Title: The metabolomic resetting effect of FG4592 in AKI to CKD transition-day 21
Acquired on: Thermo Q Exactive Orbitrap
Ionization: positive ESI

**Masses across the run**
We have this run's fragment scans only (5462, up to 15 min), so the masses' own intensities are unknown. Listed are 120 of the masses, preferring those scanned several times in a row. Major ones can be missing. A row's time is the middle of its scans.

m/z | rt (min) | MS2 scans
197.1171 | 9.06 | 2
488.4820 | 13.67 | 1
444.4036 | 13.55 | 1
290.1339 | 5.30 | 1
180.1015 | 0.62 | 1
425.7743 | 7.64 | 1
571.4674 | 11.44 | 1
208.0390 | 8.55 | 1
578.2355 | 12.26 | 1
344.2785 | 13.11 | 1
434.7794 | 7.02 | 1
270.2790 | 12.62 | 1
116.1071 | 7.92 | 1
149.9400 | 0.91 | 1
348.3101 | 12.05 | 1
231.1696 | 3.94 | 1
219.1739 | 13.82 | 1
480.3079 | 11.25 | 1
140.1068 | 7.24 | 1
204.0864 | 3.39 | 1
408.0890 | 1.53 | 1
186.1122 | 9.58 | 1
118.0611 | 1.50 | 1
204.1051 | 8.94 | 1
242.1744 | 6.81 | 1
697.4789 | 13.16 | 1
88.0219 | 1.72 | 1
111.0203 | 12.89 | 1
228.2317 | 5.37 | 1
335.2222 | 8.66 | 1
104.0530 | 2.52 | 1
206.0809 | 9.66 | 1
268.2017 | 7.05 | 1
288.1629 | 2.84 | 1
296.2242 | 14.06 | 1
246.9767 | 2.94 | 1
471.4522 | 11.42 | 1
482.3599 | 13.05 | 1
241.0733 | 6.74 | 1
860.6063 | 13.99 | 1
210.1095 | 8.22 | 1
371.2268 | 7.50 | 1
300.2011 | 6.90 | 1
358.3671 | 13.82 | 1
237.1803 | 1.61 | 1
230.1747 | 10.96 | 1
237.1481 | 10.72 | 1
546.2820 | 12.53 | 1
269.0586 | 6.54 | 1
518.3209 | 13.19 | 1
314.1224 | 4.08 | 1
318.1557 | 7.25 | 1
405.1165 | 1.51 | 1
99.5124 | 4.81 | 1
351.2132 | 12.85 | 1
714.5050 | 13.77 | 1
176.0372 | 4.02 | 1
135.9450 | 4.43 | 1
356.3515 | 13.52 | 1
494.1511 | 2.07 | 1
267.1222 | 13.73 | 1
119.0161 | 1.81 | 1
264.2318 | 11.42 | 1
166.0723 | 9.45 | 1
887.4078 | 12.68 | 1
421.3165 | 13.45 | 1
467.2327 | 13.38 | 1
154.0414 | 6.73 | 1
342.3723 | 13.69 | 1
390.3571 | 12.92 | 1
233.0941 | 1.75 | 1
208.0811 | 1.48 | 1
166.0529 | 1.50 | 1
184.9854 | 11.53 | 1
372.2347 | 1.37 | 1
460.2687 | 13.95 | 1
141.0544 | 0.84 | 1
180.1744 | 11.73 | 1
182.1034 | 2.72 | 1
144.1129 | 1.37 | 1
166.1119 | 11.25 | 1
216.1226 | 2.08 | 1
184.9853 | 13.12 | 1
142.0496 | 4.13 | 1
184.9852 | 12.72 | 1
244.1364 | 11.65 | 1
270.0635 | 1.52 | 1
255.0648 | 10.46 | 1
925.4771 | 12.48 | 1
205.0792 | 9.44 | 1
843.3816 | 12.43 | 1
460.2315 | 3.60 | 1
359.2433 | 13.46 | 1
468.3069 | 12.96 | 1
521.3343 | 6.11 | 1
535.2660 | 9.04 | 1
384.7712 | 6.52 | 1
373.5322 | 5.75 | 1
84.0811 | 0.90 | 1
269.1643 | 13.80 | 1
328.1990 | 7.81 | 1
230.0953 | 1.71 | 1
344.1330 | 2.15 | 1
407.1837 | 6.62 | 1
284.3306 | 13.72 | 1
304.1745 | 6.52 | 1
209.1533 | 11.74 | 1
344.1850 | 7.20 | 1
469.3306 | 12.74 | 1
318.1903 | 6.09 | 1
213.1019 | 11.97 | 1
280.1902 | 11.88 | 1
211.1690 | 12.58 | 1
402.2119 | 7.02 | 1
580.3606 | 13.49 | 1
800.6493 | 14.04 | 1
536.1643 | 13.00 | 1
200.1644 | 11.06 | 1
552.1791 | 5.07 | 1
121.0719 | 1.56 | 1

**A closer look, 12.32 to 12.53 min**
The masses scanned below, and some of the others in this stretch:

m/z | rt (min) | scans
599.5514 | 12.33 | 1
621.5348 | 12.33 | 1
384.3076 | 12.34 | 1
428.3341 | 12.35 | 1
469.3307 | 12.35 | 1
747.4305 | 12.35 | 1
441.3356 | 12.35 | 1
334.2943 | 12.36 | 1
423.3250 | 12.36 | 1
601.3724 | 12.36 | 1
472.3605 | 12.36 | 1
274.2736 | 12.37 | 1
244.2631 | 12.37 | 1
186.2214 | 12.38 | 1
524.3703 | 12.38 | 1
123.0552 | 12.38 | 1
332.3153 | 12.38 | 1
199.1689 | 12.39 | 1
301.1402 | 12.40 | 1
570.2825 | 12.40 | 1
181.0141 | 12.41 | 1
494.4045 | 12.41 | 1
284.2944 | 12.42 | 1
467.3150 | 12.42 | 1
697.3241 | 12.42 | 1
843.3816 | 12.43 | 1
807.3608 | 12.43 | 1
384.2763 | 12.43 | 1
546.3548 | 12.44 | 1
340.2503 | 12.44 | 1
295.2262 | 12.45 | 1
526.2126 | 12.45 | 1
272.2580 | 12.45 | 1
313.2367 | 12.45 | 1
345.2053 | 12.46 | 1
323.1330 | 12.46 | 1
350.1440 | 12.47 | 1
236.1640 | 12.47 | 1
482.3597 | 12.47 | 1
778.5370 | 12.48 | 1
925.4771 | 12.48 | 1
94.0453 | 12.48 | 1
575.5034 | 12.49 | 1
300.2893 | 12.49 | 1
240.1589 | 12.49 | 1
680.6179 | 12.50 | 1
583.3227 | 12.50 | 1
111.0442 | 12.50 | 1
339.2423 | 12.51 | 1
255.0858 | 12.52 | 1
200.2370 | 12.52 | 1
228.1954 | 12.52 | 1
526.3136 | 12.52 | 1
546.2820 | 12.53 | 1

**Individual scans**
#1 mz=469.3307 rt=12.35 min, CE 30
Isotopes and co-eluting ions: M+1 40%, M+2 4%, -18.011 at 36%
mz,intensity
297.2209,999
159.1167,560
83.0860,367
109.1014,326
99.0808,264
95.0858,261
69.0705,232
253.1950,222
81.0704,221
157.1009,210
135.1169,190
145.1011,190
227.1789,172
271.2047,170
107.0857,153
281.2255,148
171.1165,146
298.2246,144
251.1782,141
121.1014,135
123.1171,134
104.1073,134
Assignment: Fragment formulas: 297.2209 C21H29O+, 159.1167 C12H15+, 109.1014 C8H13+, 83.0860 C6H11+. The ion is C30H45O4+.

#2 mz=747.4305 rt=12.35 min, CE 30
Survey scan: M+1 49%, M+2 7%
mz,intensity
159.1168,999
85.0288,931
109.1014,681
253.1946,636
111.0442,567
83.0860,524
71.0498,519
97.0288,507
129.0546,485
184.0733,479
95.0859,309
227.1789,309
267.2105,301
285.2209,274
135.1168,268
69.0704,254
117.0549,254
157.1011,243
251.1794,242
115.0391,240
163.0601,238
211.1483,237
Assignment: Ranked ion formulas (unconfirmed): C41H63O12+, score 0.73. The first would be C41H62O12 as [M+H]+. Assuming C41H63O12+: assigned ions: 159.1168 C12H15+, 85.0288 C4H5O2+. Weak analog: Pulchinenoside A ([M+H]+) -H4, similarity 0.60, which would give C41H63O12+.

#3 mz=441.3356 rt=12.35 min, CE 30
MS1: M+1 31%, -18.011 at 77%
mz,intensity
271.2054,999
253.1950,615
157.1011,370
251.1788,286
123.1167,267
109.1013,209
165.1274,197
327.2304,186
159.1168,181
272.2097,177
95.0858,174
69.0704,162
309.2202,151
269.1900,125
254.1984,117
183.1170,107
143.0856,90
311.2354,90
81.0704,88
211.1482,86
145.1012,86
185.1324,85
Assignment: Assigned product ions: 271.2054 C19H27O+, 253.1950 C19H25+, 157.1011 C12H13+. The ion is C29H45O3+. Likely class: Steroids and steroid derivatives.

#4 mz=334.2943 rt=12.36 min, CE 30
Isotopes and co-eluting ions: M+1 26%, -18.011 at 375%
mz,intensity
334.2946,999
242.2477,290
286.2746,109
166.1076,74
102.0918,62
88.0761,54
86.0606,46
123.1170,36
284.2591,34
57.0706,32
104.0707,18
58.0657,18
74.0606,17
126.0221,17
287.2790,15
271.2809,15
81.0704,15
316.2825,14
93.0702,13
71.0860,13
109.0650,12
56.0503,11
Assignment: Fragments: 286.2746 C17H36NO2+, 242.2477 C15H32NO+, 166.1076 C6H16NO4+, 102.0918 C5H12NO+. The ion is C18H40NO4+.

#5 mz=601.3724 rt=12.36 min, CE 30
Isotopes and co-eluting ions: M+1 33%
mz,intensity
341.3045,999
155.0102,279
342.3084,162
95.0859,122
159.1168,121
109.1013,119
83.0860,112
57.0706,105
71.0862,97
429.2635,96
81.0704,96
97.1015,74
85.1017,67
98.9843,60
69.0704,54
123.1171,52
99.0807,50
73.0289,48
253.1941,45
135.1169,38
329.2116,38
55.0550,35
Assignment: Ion formula probably C35H53O8+. A better scan would help confirm this.

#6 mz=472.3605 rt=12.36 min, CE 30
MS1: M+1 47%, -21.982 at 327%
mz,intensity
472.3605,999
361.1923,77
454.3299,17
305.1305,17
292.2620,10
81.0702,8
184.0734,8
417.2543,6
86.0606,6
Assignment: Ion formula probably C24H51NNaO6+. This ion alone may not settle the call.

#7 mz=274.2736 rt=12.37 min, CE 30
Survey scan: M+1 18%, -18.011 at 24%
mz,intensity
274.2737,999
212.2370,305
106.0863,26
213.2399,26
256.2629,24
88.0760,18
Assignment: Fragment formulas: 256.2629 C16H34NO+, 212.2370 C14H30N+, 106.0863 C4H12NO2+, 88.0760 C4H10NO+. [M+H]+ of C16H35NO2; a weak lead is Lauryldiethanolamine, CCCCCCCCCCCCN(CCO)CCO or something close to it. Likely class: Organonitrogen compounds.

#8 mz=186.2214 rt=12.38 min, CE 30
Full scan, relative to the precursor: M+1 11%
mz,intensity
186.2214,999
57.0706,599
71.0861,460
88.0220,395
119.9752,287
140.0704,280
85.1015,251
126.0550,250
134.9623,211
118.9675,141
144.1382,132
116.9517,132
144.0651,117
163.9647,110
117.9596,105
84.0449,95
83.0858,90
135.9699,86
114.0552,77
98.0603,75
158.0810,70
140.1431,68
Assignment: Peaks explained: 85.1015 C6H13+, 71.0861 C5H11+, 57.0706 C4H9+. The ion is C12H28N+.

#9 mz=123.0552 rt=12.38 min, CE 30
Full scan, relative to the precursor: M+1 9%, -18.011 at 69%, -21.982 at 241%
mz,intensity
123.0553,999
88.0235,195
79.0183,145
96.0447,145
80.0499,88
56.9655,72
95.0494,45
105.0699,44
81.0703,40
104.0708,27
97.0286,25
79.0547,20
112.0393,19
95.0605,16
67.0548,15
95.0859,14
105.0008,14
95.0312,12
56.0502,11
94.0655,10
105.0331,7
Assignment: Precursor loses HCN to 96.0447, HNCO to 80.0499. Fragments: 96.0447 C5H6NO+, 79.0183 C5H3O+. The ion is C6H7N2O+.

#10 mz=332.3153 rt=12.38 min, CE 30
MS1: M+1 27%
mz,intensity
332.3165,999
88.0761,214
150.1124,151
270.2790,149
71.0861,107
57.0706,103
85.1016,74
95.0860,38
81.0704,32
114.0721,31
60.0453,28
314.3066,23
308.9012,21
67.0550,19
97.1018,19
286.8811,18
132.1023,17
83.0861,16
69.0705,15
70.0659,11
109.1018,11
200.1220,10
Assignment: Fragments: 270.2790 C17H36NO+, 150.1124 C6H16NO3+, 88.0761 C4H10NO+, 71.0861 C5H11+. The ion is C19H42NO3+.

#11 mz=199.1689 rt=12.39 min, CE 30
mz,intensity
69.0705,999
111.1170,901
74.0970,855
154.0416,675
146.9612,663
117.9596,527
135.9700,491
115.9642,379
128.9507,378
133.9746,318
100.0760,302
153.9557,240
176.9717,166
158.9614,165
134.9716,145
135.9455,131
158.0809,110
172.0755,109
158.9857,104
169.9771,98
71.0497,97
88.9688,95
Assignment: Fragments: 111.1170 C8H15+, 71.0497 C4H7O+, 69.0705 C5H9+. The ion is C12H23O2+. Much of the strong signal is not assigned to this ion. The spectrum may be mixed.

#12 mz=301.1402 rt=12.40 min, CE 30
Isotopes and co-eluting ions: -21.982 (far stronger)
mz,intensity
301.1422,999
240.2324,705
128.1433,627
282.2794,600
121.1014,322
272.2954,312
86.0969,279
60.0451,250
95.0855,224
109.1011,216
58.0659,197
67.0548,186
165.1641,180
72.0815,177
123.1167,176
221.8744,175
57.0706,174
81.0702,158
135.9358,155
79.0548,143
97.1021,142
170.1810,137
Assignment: Small ions: 128.1433 C8H18N+, 121.1014 C9H13+, 109.1011 C8H13+, 95.0855 C7H11+, 86.0969 C5H12N+. Possible markers: 86.0969 (leucine or isoleucine immonium).

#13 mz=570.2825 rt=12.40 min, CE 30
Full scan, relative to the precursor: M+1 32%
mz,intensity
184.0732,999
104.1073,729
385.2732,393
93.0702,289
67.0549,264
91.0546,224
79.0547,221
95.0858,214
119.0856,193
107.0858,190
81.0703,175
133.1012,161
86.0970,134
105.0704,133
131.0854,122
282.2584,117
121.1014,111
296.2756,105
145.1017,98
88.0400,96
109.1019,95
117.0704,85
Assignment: Tentatively the lipid LPS 22:6 (C28H44NO9P, [M+H]+). A better scan would help confirm this.

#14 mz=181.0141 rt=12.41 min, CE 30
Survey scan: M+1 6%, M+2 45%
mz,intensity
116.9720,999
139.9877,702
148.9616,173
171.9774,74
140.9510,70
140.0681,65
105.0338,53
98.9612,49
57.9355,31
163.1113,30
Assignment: Likely inorganic or metal-containing ion.

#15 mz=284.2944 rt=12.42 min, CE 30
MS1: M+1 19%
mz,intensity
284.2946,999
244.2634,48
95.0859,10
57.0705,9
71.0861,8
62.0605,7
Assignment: Assigned product ions: 244.2634 C15H34NO+, 95.0859 C7H11+, 71.0861 C5H11+, 62.0605 C2H8NO+, 57.0705 C4H9+. The ion is C18H38NO+.

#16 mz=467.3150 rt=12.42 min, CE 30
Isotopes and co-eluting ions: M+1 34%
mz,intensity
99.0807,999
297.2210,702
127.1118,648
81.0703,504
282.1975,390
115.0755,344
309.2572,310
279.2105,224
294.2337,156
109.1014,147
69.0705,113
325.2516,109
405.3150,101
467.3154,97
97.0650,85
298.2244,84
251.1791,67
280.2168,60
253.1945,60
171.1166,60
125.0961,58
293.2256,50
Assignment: Fragments: 297.2210 C21H29O+, 127.1118 C8H15O+, 99.0807 C6H11O+, 81.0703 C6H9+. Ion formula probably C30H43O4+.

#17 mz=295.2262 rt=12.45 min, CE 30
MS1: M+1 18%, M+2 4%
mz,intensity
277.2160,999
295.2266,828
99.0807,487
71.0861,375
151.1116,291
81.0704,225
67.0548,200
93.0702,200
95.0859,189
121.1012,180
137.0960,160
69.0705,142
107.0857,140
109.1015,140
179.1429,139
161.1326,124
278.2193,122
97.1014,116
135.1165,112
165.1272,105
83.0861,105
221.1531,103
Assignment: The ion is C18H31O3+.

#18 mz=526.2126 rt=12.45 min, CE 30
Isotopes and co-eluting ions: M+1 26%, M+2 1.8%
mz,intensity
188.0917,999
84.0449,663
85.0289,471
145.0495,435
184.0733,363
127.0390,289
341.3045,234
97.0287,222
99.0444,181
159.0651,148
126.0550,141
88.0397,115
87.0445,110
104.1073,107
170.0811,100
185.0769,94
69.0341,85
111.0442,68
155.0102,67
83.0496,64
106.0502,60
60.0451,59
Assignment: Fragment formulas: 188.0917 C8H14NO4+, 145.0495 C6H9O4+, 127.0390 C6H7O3+, 99.0444 C5H7O2+, 97.0287 C5H5O2+, 85.0289 C4H5O2+. The ion is best explained as C21H36NO14+.

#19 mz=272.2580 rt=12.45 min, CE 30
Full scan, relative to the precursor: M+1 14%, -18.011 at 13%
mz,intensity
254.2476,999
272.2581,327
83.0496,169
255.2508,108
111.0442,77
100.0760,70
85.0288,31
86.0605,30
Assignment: Fragments: 254.2476 C16H32NO+, 83.0496 C5H7O+. C16H34NO2+; most likely C16H33NO2 as [M+H]+. No structure assigned.
Chance of each structure for C16H33NO2 [M+H]+: CCCCCCCCCCCCN1CCOC(O)C1 (in silico), p=11% | none of these, p=89%

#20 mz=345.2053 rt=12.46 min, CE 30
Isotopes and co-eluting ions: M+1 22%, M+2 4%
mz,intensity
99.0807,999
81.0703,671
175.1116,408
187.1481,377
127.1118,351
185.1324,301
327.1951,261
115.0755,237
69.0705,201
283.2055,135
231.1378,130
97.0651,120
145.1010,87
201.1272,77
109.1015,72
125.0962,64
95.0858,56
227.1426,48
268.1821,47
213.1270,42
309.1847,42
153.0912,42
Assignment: Fragments: 99.0807 C6H11O+, 81.0703 C6H9+. The ion is C21H29O4+.

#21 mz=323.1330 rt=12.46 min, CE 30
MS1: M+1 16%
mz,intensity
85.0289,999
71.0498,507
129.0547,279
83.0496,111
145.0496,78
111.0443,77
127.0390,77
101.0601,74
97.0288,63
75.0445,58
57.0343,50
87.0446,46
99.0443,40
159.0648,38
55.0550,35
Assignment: Fragments: 129.0547 C6H9O3+, 85.0289 C4H5O2+, 71.0498 C4H7O+. The ion is C13H23O9+. Likely class: Organooxygen compounds.
Chance of each structure for C13H24O10 [M+H-H2O]+: methyl 2-O-fucopyranosyl-galactoside, COC1OC(CO)C(O)C(O)C1OC1OC(C)C(O)C(O)C1O, p=6% | COC1C(O)C(CO)OC(O)C1OC1OC(C)C(O)C(O)C1O, p=6% | none of these, p=88%

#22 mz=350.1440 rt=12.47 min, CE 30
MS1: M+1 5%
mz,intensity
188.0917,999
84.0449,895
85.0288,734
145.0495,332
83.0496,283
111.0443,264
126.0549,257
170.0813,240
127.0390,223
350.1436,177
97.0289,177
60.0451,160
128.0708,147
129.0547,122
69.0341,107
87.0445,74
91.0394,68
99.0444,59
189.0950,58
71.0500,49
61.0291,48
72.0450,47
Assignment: Fragment formulas: 188.0917 C8H14NO4+, 145.0495 C6H9O4+, 85.0288 C4H5O2+, 84.0449 C4H6NO+. The ion is C14H24NO9+. Likely class: Organooxygen compounds.

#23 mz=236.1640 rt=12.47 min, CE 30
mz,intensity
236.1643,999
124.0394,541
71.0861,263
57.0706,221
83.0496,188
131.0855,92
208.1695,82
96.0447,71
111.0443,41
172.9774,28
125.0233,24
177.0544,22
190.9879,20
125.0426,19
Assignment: Fragments: 208.1695 C13H22NO+, 131.0855 C10H11+, 124.0394 C6H6NO2+, 83.0496 C5H7O+, 71.0861 C5H11+, 57.0706 C4H9+. The ion is C14H22NO2+.

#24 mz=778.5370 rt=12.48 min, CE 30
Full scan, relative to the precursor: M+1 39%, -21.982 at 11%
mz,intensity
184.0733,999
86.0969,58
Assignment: Peaks explained: 184.0733 C5H15NO4P+, 86.0969 C5H12N+. Lipid: PC 36:6 (C44H76NO8P, [M+H]+).

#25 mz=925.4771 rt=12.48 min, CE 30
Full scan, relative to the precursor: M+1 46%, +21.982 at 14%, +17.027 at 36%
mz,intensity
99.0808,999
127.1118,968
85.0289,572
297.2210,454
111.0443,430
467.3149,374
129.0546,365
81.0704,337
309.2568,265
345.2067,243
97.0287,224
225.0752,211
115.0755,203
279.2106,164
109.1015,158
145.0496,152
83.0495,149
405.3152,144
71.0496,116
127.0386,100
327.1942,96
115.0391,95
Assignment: The ion is C47H73O18+.

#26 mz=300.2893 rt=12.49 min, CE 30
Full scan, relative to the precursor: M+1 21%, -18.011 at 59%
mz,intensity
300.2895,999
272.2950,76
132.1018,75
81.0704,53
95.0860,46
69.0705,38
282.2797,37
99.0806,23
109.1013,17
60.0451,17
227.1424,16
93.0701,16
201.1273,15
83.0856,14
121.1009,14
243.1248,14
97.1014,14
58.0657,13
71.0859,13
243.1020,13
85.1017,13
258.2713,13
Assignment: Assigned product ions: 282.2797 C18H36NO+, 272.2950 C17H38NO+, 132.1018 C6H14NO2+, 95.0860 C7H11+, 81.0704 C6H9+, 69.0705 C5H9+. The ion is C18H38NO2+.

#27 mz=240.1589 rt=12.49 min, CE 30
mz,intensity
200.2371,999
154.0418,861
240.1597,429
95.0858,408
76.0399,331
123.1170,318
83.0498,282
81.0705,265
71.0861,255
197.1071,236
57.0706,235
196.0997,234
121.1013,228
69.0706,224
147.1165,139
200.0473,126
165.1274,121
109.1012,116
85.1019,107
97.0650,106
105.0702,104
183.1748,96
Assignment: Precursor loses C2H5NO2 to 165.1274. Fragments: 95.0858 C7H11+, 76.0399 C2H6NO2+. Ion formula probably C13H22NO3+.

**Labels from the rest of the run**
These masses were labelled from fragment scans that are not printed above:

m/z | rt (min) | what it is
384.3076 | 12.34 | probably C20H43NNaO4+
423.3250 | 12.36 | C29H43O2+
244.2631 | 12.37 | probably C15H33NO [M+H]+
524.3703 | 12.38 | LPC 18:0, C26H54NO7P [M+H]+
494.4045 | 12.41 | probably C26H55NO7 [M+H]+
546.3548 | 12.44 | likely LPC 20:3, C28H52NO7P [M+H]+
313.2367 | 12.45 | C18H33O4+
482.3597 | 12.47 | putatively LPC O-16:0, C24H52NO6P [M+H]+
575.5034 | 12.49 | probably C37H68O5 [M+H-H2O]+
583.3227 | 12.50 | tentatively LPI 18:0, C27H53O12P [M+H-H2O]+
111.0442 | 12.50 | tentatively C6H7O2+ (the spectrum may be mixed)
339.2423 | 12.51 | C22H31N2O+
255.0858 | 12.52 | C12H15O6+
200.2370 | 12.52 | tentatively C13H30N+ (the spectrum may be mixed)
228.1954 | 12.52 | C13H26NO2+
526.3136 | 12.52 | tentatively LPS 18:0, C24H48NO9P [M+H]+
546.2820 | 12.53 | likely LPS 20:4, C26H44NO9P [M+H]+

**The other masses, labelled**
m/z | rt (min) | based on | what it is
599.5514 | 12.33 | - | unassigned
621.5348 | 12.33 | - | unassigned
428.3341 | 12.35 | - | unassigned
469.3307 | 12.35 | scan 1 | C30H45O4+
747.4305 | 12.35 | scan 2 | unassigned
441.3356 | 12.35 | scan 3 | C29H45O3+
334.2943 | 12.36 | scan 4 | C18H40NO4+
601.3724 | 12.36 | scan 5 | tentatively C35H53O8+
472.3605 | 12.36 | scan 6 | tentatively C24H51NNaO6+
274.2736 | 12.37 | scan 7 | tentatively Lauryldiethanolamine or an isomer, C16H35NO2 [M+H]+, usually a lab contaminant
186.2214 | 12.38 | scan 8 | probably C12H28N+
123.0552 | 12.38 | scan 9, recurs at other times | probably C6H7N2O+ (perhaps background, or a peak's tail)
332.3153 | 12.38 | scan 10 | C19H42NO3+
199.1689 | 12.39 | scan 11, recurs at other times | probably C12H23O2+ (the spectrum may be mixed) (perhaps background, or a peak's tail)
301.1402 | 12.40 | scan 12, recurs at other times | unassigned (perhaps background, or a peak's tail)
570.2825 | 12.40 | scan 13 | tentatively LPS 22:6, C28H44NO9P [M+H]+
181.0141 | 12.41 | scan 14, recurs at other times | probably an inorganic or metal-containing ion (perhaps background, or a peak's tail)
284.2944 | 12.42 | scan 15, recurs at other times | C18H38NO+ (perhaps background, or a peak's tail)
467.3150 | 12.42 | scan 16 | tentatively C30H43O4+
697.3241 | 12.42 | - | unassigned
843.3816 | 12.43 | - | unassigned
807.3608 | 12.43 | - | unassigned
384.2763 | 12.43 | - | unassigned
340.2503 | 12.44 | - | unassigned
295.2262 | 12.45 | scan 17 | C18H31O3+
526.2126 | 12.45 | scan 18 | C21H36NO14+
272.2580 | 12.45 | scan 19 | probably C16H33NO2 [M+H]+
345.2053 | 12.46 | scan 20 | C21H29O4+
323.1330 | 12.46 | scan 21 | C13H23O9+
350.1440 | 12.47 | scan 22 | C14H24NO9+
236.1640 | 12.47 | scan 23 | C14H22NO2+
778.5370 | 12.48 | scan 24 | PC 36:6, C44H76NO8P [M+H]+
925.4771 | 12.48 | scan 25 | C47H73O18+
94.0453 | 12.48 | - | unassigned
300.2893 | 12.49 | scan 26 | C18H38NO2+
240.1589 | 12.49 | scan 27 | tentatively C13H22NO3+
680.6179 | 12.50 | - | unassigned